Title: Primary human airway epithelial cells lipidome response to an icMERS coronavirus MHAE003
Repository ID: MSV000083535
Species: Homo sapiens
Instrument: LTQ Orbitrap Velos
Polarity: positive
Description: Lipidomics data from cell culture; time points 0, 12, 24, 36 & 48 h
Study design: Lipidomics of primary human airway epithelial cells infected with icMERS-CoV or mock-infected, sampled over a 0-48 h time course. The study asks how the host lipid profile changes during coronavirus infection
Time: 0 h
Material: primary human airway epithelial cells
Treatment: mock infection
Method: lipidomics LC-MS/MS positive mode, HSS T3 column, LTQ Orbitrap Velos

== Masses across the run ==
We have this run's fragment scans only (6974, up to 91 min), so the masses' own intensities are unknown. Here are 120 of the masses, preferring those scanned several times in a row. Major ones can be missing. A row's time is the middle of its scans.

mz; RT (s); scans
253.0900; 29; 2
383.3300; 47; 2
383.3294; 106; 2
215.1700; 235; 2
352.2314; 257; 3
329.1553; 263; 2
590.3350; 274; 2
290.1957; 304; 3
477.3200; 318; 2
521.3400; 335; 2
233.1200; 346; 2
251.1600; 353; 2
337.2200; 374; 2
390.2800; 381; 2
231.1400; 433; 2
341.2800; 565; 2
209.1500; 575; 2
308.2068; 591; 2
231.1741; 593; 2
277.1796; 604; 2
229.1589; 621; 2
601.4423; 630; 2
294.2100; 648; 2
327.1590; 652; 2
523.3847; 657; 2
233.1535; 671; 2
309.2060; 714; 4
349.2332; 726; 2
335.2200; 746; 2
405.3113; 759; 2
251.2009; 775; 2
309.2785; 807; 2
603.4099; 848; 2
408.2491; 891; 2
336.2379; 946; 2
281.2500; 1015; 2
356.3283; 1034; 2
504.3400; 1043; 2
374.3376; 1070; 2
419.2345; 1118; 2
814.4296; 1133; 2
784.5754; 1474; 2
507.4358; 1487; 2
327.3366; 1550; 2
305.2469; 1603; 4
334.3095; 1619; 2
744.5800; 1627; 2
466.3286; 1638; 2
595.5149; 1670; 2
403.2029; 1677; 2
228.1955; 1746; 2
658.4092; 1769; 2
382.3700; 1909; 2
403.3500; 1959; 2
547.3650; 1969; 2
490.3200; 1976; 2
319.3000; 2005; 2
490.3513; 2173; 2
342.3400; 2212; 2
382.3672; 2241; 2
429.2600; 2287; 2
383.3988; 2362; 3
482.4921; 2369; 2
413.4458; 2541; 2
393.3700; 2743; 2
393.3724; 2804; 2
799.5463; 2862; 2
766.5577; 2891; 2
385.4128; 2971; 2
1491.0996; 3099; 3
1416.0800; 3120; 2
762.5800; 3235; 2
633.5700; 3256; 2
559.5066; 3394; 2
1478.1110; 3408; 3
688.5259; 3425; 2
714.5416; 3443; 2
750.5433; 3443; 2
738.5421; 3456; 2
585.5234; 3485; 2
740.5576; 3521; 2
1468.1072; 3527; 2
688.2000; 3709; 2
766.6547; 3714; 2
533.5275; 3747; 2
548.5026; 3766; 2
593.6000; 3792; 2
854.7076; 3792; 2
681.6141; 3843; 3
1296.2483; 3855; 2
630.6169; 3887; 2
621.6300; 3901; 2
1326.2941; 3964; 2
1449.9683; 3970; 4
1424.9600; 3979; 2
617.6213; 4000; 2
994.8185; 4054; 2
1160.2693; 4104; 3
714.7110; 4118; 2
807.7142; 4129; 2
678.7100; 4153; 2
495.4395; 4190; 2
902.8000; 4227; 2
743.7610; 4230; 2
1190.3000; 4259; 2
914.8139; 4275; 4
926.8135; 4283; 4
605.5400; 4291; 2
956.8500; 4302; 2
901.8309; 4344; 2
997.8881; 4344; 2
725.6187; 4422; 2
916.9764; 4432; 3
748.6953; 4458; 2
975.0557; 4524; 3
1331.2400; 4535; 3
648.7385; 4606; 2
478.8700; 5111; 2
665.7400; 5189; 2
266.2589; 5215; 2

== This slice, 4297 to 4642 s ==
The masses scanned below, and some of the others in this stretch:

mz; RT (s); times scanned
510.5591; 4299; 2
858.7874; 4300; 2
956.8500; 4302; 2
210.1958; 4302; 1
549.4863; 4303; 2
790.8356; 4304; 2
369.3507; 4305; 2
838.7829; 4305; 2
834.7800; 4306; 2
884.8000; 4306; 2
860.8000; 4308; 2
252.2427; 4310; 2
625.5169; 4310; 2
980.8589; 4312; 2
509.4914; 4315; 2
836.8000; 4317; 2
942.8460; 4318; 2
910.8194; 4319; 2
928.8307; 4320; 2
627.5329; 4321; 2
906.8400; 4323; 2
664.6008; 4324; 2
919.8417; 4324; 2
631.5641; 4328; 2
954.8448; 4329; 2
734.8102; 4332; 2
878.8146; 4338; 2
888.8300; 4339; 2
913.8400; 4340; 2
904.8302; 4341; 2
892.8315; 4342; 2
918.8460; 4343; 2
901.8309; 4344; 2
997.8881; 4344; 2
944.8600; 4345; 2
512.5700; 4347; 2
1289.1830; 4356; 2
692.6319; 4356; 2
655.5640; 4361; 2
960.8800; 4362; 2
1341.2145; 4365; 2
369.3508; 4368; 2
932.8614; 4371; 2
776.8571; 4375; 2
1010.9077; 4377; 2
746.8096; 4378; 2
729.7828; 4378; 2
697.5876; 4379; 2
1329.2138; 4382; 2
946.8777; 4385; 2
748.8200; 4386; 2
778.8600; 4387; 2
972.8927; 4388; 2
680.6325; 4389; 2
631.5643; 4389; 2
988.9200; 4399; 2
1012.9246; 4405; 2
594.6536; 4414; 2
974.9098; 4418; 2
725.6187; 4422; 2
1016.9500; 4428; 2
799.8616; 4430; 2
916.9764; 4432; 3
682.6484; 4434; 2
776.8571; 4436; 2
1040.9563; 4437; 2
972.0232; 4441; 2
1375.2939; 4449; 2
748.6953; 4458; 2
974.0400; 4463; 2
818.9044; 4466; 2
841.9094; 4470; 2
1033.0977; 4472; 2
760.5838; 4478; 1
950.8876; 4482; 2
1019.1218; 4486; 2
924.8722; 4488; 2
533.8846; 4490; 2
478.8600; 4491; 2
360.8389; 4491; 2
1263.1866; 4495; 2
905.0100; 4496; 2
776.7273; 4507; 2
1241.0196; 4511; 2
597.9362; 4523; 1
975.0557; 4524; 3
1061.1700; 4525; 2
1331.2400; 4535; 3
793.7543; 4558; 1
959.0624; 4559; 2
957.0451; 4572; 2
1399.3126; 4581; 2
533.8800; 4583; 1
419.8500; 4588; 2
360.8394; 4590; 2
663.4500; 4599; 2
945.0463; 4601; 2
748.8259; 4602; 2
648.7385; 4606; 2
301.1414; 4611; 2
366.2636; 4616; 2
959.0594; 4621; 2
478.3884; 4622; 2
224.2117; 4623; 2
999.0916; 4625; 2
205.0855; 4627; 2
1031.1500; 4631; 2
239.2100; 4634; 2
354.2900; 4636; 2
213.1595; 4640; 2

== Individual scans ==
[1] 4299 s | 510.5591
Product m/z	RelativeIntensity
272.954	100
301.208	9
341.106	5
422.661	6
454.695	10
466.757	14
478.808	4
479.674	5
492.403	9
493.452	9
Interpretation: Likely inorganic or metal-containing ion.

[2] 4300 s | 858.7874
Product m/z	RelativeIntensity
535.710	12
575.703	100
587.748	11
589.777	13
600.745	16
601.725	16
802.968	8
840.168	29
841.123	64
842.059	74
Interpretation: Ion formula probably C55H104NO5+. A better scan would help confirm this.

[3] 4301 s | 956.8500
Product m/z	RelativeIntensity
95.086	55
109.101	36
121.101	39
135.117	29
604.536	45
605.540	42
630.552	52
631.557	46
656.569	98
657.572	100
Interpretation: Ion formula probably C61H112NO6+. The selected precursor is its M+2 isotope peak.

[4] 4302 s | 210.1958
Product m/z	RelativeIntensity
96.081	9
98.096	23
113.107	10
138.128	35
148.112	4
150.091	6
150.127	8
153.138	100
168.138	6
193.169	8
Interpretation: C12H24N3+; most likely C12H23N3 as [M+H]+. No structure assigned.
Fragment ions:
- 96.081: C6H10N+
- 98.096: C6H12N+
- 113.107: C6H13N2+ (C6H11N lost)
- 138.128: C9H16N+ (C3H8N2 lost)
- 150.127: C10H16N+ (C2H8N2 lost)
- 153.138: C9H17N2+ (C3H7N lost)
- 193.169: C12H21N2+ (NH3 lost)

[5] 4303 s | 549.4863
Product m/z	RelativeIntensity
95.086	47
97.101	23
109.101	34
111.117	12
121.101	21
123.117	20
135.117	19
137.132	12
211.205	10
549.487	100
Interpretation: C35H65O4+; most likely C35H66O5 as [M+H-H2O]+. No structure assigned. Likely class: Glycerolipids.
Fragment ions:
- 95.086: C7H11+
- 97.101: C7H13+
- 109.101: C8H13+
- 111.117: C8H15+
- 121.101: C9H13+
- 123.117: C9H15+
- 135.117: C10H15+
- 137.132: C10H17+
- 211.205: C14H27O+
- 549.487: C35H65O4+ precursor

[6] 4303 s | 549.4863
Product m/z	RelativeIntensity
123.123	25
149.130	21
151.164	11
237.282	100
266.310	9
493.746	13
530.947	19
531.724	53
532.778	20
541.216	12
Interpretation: Ion formula probably C35H65O4+.

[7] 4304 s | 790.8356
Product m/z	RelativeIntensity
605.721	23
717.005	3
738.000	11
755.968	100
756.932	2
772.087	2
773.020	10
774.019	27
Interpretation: Ion formula probably C53H108NO2+. A better scan would help confirm this. Some main peaks are unassigned, so the spectrum may be mixed.

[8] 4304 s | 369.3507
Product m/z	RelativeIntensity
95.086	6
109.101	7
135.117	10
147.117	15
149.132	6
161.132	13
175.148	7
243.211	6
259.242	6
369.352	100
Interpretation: The ion is C27H45+. Likely class: Steroids and steroid derivatives.
Fragment ions:
- 95.086: C7H11+
- 109.101: C8H13+
- 135.117: C10H15+
- 147.117: C11H15+
- 149.132: C11H17+
- 161.132: C12H17+
- 175.148: C13H19+
- 243.211: C18H27+
- 259.242: C19H31+
- 369.352: C27H45+ precursor

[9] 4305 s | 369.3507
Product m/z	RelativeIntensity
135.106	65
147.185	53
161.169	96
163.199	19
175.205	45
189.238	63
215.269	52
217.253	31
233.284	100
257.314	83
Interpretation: The ion is C27H45+. A better scan would help confirm this. Some main peaks are unassigned, so the spectrum may be mixed.

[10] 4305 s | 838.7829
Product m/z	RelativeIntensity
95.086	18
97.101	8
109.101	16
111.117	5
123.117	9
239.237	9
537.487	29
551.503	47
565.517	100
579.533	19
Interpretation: Level 3: TG 49:0 | C52H100O6 | [M+NH4]+.
Fragment ions:
- 95.086: C7H11+
- 97.101: C7H13+
- 109.101: C8H13+
- 111.117: C8H15+
- 123.117: C9H15+
- 239.237: C16H31O+
- 537.487: C34H65O4+
- 551.503: C35H67O4+
- 565.517: C36H69O4+
- 579.533: C37H71O4+

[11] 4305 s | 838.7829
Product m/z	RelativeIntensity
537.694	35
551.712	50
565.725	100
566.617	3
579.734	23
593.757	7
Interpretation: The ion is C52H104NO6+. A better scan would help confirm this.

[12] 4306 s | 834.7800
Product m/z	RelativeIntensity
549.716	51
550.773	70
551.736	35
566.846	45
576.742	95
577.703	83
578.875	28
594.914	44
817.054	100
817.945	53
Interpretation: Ion formula probably C53H102NO5+. The selected precursor is its M+2 isotope peak.

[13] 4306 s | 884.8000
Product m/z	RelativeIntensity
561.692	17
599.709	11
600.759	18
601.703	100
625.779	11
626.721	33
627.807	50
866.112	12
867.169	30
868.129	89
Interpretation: Ion formula probably C57H106NO5+. A better scan would help confirm this.

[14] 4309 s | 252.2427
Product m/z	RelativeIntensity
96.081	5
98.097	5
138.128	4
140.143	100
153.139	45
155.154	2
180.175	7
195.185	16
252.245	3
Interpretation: C15H30N3+; most likely C15H29N3 as [M+H]+. No structure assigned.
Fragment ions:
- 96.081: C6H10N+
- 98.097: C6H12N+
- 138.128: C9H16N+
- 140.143: C9H18N+
- 153.139: C9H17N2+ (C6H13N lost)
- 180.175: C12H22N+ (C3H8N2 lost)
- 195.185: C12H23N2+ (C3H7N lost)
- 252.245: C15H30N3+ precursor

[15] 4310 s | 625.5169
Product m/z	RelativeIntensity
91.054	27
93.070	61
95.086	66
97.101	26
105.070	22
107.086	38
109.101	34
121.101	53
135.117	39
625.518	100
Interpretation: C41H69O4+; most likely C41H70O5 as [M+H-H2O]+. No structure assigned. Likely class: Glycerolipids.
Fragment ions:
- 91.054: C7H7+
- 93.070: C7H9+
- 95.086: C7H11+
- 97.101: C7H13+
- 105.070: C8H9+
- 107.086: C8H11+
- 109.101: C8H13+
- 121.101: C9H13+
- 135.117: C10H15+
- 625.518: C41H69O4+ precursor

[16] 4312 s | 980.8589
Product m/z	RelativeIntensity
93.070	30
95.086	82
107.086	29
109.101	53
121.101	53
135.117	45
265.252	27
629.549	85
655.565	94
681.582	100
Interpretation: Lipid: TG 60:6 (C63H110O6, [M+NH4]+).
Fragment ions:
- 93.070: C7H9+
- 95.086: C7H11+
- 107.086: C8H11+
- 109.101: C8H13+
- 121.101: C9H13+
- 135.117: C10H15+
- 265.252: C18H33O+
- 629.549: C41H73O4+
- 655.565: C43H75O4+
- 681.582: C45H77O4+

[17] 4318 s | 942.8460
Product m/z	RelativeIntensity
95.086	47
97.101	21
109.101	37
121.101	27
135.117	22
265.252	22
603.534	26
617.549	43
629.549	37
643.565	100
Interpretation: Lipid: TG 57:4 (C60H108O6, [M+NH4]+).
Fragment ions:
- 95.086: C7H11+
- 97.101: C7H13+
- 109.101: C8H13+
- 121.101: C9H13+
- 135.117: C10H15+
- 265.252: C18H33O+
- 603.534: C39H71O4+
- 617.549: C40H73O4+
- 629.549: C41H73O4+
- 643.565: C42H75O4+

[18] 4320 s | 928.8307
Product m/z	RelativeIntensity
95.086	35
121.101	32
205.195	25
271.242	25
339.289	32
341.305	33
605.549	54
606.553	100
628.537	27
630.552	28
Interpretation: triacylglycerol; TG 56:4; C59H106O6; [M+NH4]+.
Fragment ions:
- 95.086: C7H11+
- 121.101: C9H13+
- 205.195: C15H25+
- 271.242: C20H31+
- 339.289: C21H39O3+
- 341.305: C21H41O3+
- 605.549: C39H73O4+

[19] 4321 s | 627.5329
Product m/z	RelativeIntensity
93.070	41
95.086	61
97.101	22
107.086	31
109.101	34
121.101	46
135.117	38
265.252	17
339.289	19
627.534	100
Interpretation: C41H71O4+; most likely C41H72O5 as [M+H-H2O]+. No structure assigned.
Fragment ions:
- 93.070: C7H9+
- 95.086: C7H11+
- 97.101: C7H13+
- 107.086: C8H11+
- 109.101: C8H13+
- 121.101: C9H13+
- 135.117: C10H15+
- 265.252: C18H33O+
- 339.289: C21H39O3+
- 627.534: C41H71O4+ precursor

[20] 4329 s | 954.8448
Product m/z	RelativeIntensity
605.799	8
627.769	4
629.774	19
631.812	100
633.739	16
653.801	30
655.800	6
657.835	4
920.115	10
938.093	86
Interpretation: Ion formula probably C61H112NO6+.

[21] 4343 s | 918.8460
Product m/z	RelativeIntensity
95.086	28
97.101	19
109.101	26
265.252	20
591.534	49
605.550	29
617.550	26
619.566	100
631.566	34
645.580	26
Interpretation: [M+NH4]+ of TG 55:2, C58H108O6 (rule-based lipid annotation). Sum composition; the individual chains are not resolved.
Fragment ions:
- 95.086: C7H11+
- 97.101: C7H13+
- 109.101: C8H13+
- 265.252: C18H33O+
- 591.534: C38H71O4+
- 605.550: C39H73O4+
- 617.550: C40H73O4+
- 619.566: C40H75O4+
- 631.566: C41H75O4+
- 645.580: C42H77O4+

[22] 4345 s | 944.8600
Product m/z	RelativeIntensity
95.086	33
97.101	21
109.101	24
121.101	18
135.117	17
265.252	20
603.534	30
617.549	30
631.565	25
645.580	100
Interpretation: Lipid: TG 57:3 (C60H110O6, [M+NH4]+).
Fragment ions:
- 95.086: C7H11+
- 97.101: C7H13+
- 109.101: C8H13+
- 121.101: C9H13+
- 135.117: C10H15+
- 265.252: C18H33O+
- 603.534: C39H71O4+
- 617.549: C40H73O4+
- 631.565: C41H75O4+
- 645.580: C42H77O4+

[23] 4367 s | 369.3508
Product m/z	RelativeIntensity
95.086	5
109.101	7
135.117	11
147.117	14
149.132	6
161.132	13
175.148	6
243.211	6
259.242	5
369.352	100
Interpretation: The ion is C27H45+. Likely class: Steroids and steroid derivatives.
Fragment ions:
- 95.086: C7H11+
- 109.101: C8H13+
- 135.117: C10H15+
- 147.117: C11H15+
- 149.132: C11H17+
- 161.132: C12H17+
- 175.148: C13H19+
- 243.211: C18H27+
- 259.242: C19H31+
- 369.352: C27H45+ precursor

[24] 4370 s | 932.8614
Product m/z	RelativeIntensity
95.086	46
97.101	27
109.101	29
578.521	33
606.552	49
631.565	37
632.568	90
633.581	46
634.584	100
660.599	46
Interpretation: Lipid: TG 56:2 (C59H110O6, [M+NH4]+).
Fragment ions:
- 95.086: C7H11+
- 97.101: C7H13+
- 109.101: C8H13+
- 631.565: C41H75O4+
- 633.581: C41H77O4+

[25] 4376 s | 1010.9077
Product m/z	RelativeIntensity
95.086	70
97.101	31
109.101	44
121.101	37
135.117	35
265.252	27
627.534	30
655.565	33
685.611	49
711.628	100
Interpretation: [M+NH4]+ of TG 62:5, C65H116O6 (rule-based lipid annotation). Only the total of carbons and double bonds is known.
Fragment ions:
- 95.086: C7H11+
- 97.101: C7H13+
- 109.101: C8H13+
- 121.101: C9H13+
- 135.117: C10H15+
- 265.252: C18H33O+
- 627.534: C41H71O4+
- 655.565: C43H75O4+
- 685.611: C45H81O4+
- 711.628: C47H83O4+

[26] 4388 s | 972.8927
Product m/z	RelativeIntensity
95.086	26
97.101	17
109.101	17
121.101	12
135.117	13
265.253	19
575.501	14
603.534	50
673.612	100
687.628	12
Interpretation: triacylglycerol; TG 59:3; C62H114O6; [M+NH4]+.
Fragment ions:
- 95.086: C7H11+
- 97.101: C7H13+
- 109.101: C8H13+
- 121.101: C9H13+
- 135.117: C10H15+
- 265.253: C18H33O+
- 575.501: C37H67O4+
- 603.534: C39H71O4+
- 673.612: C44H81O4+
- 687.628: C45H83O4+

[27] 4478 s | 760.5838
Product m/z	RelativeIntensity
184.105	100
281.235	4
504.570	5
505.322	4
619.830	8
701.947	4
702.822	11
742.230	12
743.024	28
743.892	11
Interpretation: Ion formula probably C42H83NO8P+. A better scan would help confirm this. Some main peaks are unassigned, so the spectrum may be mixed.

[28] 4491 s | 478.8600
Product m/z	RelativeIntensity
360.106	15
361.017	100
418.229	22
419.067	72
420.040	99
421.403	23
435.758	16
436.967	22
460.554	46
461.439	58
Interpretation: Likely inorganic or metal-containing ion. A better scan would help confirm this.

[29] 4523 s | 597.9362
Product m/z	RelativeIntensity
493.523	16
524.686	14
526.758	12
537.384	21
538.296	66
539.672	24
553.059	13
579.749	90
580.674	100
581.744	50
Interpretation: Likely inorganic or metal-containing ion.

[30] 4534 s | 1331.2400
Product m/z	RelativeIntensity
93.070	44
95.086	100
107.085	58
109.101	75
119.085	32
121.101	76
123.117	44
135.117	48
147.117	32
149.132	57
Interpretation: Fragments with one fitting formula: 149.132 C11H17+, 147.117 C11H15+, 135.117 C10H15+, 123.117 C9H15+, 121.101 C9H13+, 119.085 C9H11+, 109.101 C8H13+, 107.085 C8H11+, 95.086 C7H11+, 93.070 C7H9+. No formula scored well. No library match.

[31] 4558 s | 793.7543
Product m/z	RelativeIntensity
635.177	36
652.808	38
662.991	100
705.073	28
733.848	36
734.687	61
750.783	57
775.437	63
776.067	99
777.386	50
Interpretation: Ion formula probably C53H97N2O2+. Another ion of the same compound would help confirm this.

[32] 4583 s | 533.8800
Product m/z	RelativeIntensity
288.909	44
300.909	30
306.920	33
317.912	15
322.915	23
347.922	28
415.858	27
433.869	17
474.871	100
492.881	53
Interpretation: Likely inorganic or metal-containing ion.

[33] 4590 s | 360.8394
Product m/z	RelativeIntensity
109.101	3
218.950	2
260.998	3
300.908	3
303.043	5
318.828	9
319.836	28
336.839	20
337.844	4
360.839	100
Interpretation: Likely inorganic or metal-containing ion.

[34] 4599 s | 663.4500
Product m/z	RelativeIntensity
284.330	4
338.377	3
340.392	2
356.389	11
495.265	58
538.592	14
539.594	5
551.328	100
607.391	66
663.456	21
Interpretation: [M+H]+ of C42H63O4P; probably Tris(2,4-di-tert-butylphenyl)phosphate, CC(C)(C)c1ccc(OP(=O)(Oc2ccc(C(C)(C)C)cc2C(C)(C)C)Oc2ccc(C(C)(C)C)cc2C(C)(C)C)c(C(C)(C)C)c1 or a near isomer. Likely class: Organic phosphoric acids and derivatives.
Structure candidates for C42H63O4P [M+H]+, most likely first:
- Tris(2,4-di-tert-butylphenyl)phosphate, CC(C)(C)c1ccc(OP(=O)(Oc2ccc(C(C)(C)C)cc2C(C)(C)C)Oc2ccc(C(C)(C)C)cc2C(C)(C)C)c(C(C)(C)C)c1 (0.38)
- something else (0.62)
Fragment ions:
- 495.265: C30H40O4P+
- 551.328: C34H48O4P+
- 607.391: C38H56O4P+ (C4H8 lost)
- 663.456: C42H64O4P+ precursor

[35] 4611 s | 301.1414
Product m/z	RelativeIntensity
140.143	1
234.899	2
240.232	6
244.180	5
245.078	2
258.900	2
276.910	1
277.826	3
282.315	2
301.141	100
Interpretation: Losses from the precursor: C4H8 to 245.078. Fragments with one fitting formula: 140.143 C9H18N+. No formula scored well. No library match.

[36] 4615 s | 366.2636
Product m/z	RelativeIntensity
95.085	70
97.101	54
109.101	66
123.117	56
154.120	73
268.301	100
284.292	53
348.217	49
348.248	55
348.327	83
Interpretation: Ion formula probably C21H36NO4+. A better scan would help confirm this.

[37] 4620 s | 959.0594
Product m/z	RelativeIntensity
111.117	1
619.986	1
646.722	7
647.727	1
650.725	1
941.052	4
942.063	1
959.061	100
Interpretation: Losses from the precursor: H2O to 941.052. Fragments with one fitting formula: 111.117 C8H15+. No formula scored well. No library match.

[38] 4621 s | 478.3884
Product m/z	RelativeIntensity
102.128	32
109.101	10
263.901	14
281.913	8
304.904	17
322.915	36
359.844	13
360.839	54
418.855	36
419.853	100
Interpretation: Fragments with one fitting formula: 109.101 C8H13+, 102.128 C6H16N+. No formula scored well. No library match.

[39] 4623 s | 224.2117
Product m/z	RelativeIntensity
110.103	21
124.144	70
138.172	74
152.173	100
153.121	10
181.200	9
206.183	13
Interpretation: The ion is C13H26N3+. A better scan would help confirm this. Some main peaks are unassigned, so the spectrum may be mixed.

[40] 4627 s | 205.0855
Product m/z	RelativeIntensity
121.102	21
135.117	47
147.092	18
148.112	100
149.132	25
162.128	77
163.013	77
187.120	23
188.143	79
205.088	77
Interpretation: Ion formula probably C12H13O3+. A better scan would help confirm this.

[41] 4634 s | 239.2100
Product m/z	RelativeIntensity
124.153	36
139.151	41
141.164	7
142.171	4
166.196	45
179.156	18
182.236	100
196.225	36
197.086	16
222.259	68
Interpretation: The ion is C14H27N2O+. A better scan would help confirm this. Some main peaks are unassigned, so the spectrum may be mixed.

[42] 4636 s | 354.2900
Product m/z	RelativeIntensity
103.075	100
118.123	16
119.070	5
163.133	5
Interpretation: Fragments with one fitting formula: 119.070 C5H11O3+, 118.123 C6H16NO+. No formula scored well. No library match.

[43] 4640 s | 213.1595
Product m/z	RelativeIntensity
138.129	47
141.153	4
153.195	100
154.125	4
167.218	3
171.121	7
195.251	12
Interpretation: Ion formula probably C11H21N2O2+. Some main peaks are unassigned, so the spectrum may be mixed.

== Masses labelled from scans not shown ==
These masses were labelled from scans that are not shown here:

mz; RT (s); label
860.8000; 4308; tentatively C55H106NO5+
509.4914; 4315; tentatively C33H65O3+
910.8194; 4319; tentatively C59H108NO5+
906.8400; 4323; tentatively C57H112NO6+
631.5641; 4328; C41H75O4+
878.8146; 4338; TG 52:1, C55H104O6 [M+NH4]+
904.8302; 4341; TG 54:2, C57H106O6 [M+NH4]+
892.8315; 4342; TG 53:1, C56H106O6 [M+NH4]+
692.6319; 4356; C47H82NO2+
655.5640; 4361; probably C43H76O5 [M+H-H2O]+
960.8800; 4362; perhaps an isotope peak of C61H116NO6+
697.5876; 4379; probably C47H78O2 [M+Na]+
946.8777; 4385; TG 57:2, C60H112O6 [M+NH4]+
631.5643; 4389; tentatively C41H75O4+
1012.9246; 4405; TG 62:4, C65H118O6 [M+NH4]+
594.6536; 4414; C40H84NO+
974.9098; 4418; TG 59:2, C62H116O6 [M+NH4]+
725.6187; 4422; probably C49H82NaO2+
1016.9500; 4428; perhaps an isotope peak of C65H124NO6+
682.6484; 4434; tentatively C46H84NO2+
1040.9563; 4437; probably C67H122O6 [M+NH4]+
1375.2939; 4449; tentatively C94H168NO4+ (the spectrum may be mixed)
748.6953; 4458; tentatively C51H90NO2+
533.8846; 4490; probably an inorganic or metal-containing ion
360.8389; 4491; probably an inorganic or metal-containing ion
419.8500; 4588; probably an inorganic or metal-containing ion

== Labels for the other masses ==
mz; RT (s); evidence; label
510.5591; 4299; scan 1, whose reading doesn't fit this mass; unknown
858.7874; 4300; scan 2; tentatively C55H104NO5+
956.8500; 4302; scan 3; perhaps an isotope peak of C61H112NO6+
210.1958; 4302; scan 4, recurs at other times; probably C12H23N3 [M+H]+ (perhaps background, or a peak's tail)
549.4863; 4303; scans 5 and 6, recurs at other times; probably C35H66O5 [M+H-H2O]+ (perhaps background, or a peak's tail)
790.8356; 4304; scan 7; tentatively C53H108NO2+ (the spectrum may be mixed)
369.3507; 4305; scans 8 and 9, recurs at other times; C27H45+ (perhaps background, or a peak's tail)
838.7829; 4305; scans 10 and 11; TG 49:0, C52H100O6 [M+NH4]+
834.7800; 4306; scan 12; perhaps an isotope peak of C53H102NO5+
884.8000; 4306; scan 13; tentatively C57H106NO5+
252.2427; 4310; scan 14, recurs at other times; probably C15H29N3 [M+H]+ (perhaps background, or a peak's tail)
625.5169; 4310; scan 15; probably C41H70O5 [M+H-H2O]+
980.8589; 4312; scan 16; TG 60:6, C63H110O6 [M+NH4]+
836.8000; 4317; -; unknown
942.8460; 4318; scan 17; TG 57:4, C60H108O6 [M+NH4]+
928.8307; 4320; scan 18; TG 56:4, C59H106O6 [M+NH4]+
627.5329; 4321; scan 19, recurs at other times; probably C41H72O5 [M+H-H2O]+ (perhaps background, or a peak's tail)
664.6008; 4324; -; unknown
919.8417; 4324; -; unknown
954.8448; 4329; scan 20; tentatively C61H112NO6+
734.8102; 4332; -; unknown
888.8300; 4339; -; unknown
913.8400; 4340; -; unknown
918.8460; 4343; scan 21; TG 55:2, C58H108O6 [M+NH4]+
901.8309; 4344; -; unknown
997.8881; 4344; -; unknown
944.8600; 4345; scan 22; TG 57:3, C60H110O6 [M+NH4]+
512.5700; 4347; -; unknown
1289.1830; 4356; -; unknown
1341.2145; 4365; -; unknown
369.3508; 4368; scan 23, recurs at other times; C27H45+ (perhaps background, or a peak's tail)
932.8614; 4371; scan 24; TG 56:2, C59H110O6 [M+NH4]+
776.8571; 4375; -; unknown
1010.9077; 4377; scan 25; TG 62:5, C65H116O6 [M+NH4]+
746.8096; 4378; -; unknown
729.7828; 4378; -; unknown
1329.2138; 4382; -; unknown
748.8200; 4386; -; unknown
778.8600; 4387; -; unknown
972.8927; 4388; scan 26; TG 59:3, C62H114O6 [M+NH4]+
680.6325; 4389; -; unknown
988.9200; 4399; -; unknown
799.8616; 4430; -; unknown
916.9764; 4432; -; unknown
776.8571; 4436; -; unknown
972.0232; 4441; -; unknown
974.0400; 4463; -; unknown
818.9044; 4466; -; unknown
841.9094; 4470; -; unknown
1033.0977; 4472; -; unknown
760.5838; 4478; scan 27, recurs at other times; tentatively C42H83NO8P+ (the spectrum may be mixed) (perhaps background, or a peak's tail)
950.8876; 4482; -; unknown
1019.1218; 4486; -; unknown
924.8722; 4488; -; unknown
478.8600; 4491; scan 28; probably an inorganic or metal-containing ion
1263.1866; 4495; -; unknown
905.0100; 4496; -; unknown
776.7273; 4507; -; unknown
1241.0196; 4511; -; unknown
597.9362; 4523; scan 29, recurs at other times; probably an inorganic or metal-containing ion (perhaps background, or a peak's tail)
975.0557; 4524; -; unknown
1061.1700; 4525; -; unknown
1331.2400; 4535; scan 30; unknown
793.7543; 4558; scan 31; tentatively C53H97N2O2+
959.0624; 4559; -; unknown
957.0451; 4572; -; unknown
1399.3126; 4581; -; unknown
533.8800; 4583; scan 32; probably an inorganic or metal-containing ion
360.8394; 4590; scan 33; probably an inorganic or metal-containing ion
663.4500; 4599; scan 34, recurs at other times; likely Tris(2,4-di-tert-butylphenyl)phosphate or an isomer, C42H63O4P [M+H]+, usually a lab contaminant (perhaps background, or a peak's tail)
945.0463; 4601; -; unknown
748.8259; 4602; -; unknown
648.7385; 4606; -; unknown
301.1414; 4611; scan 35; unknown
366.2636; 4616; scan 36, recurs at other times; tentatively C21H36NO4+ (perhaps background, or a peak's tail)
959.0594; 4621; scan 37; unknown
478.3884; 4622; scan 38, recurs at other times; unknown (perhaps background, or a peak's tail)
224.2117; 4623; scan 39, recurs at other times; probably C13H26N3+ (the spectrum may be mixed) (perhaps background, or a peak's tail)
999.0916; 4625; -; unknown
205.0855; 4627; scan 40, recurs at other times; tentatively C12H13O3+ (perhaps background, or a peak's tail)
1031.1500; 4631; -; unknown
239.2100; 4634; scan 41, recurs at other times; probably C14H27N2O+ (the spectrum may be mixed) (perhaps background, or a peak's tail)
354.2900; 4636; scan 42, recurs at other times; unknown (perhaps background, or a peak's tail)
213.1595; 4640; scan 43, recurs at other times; tentatively C11H21N2O2+ (the spectrum may be mixed) (perhaps background, or a peak's tail)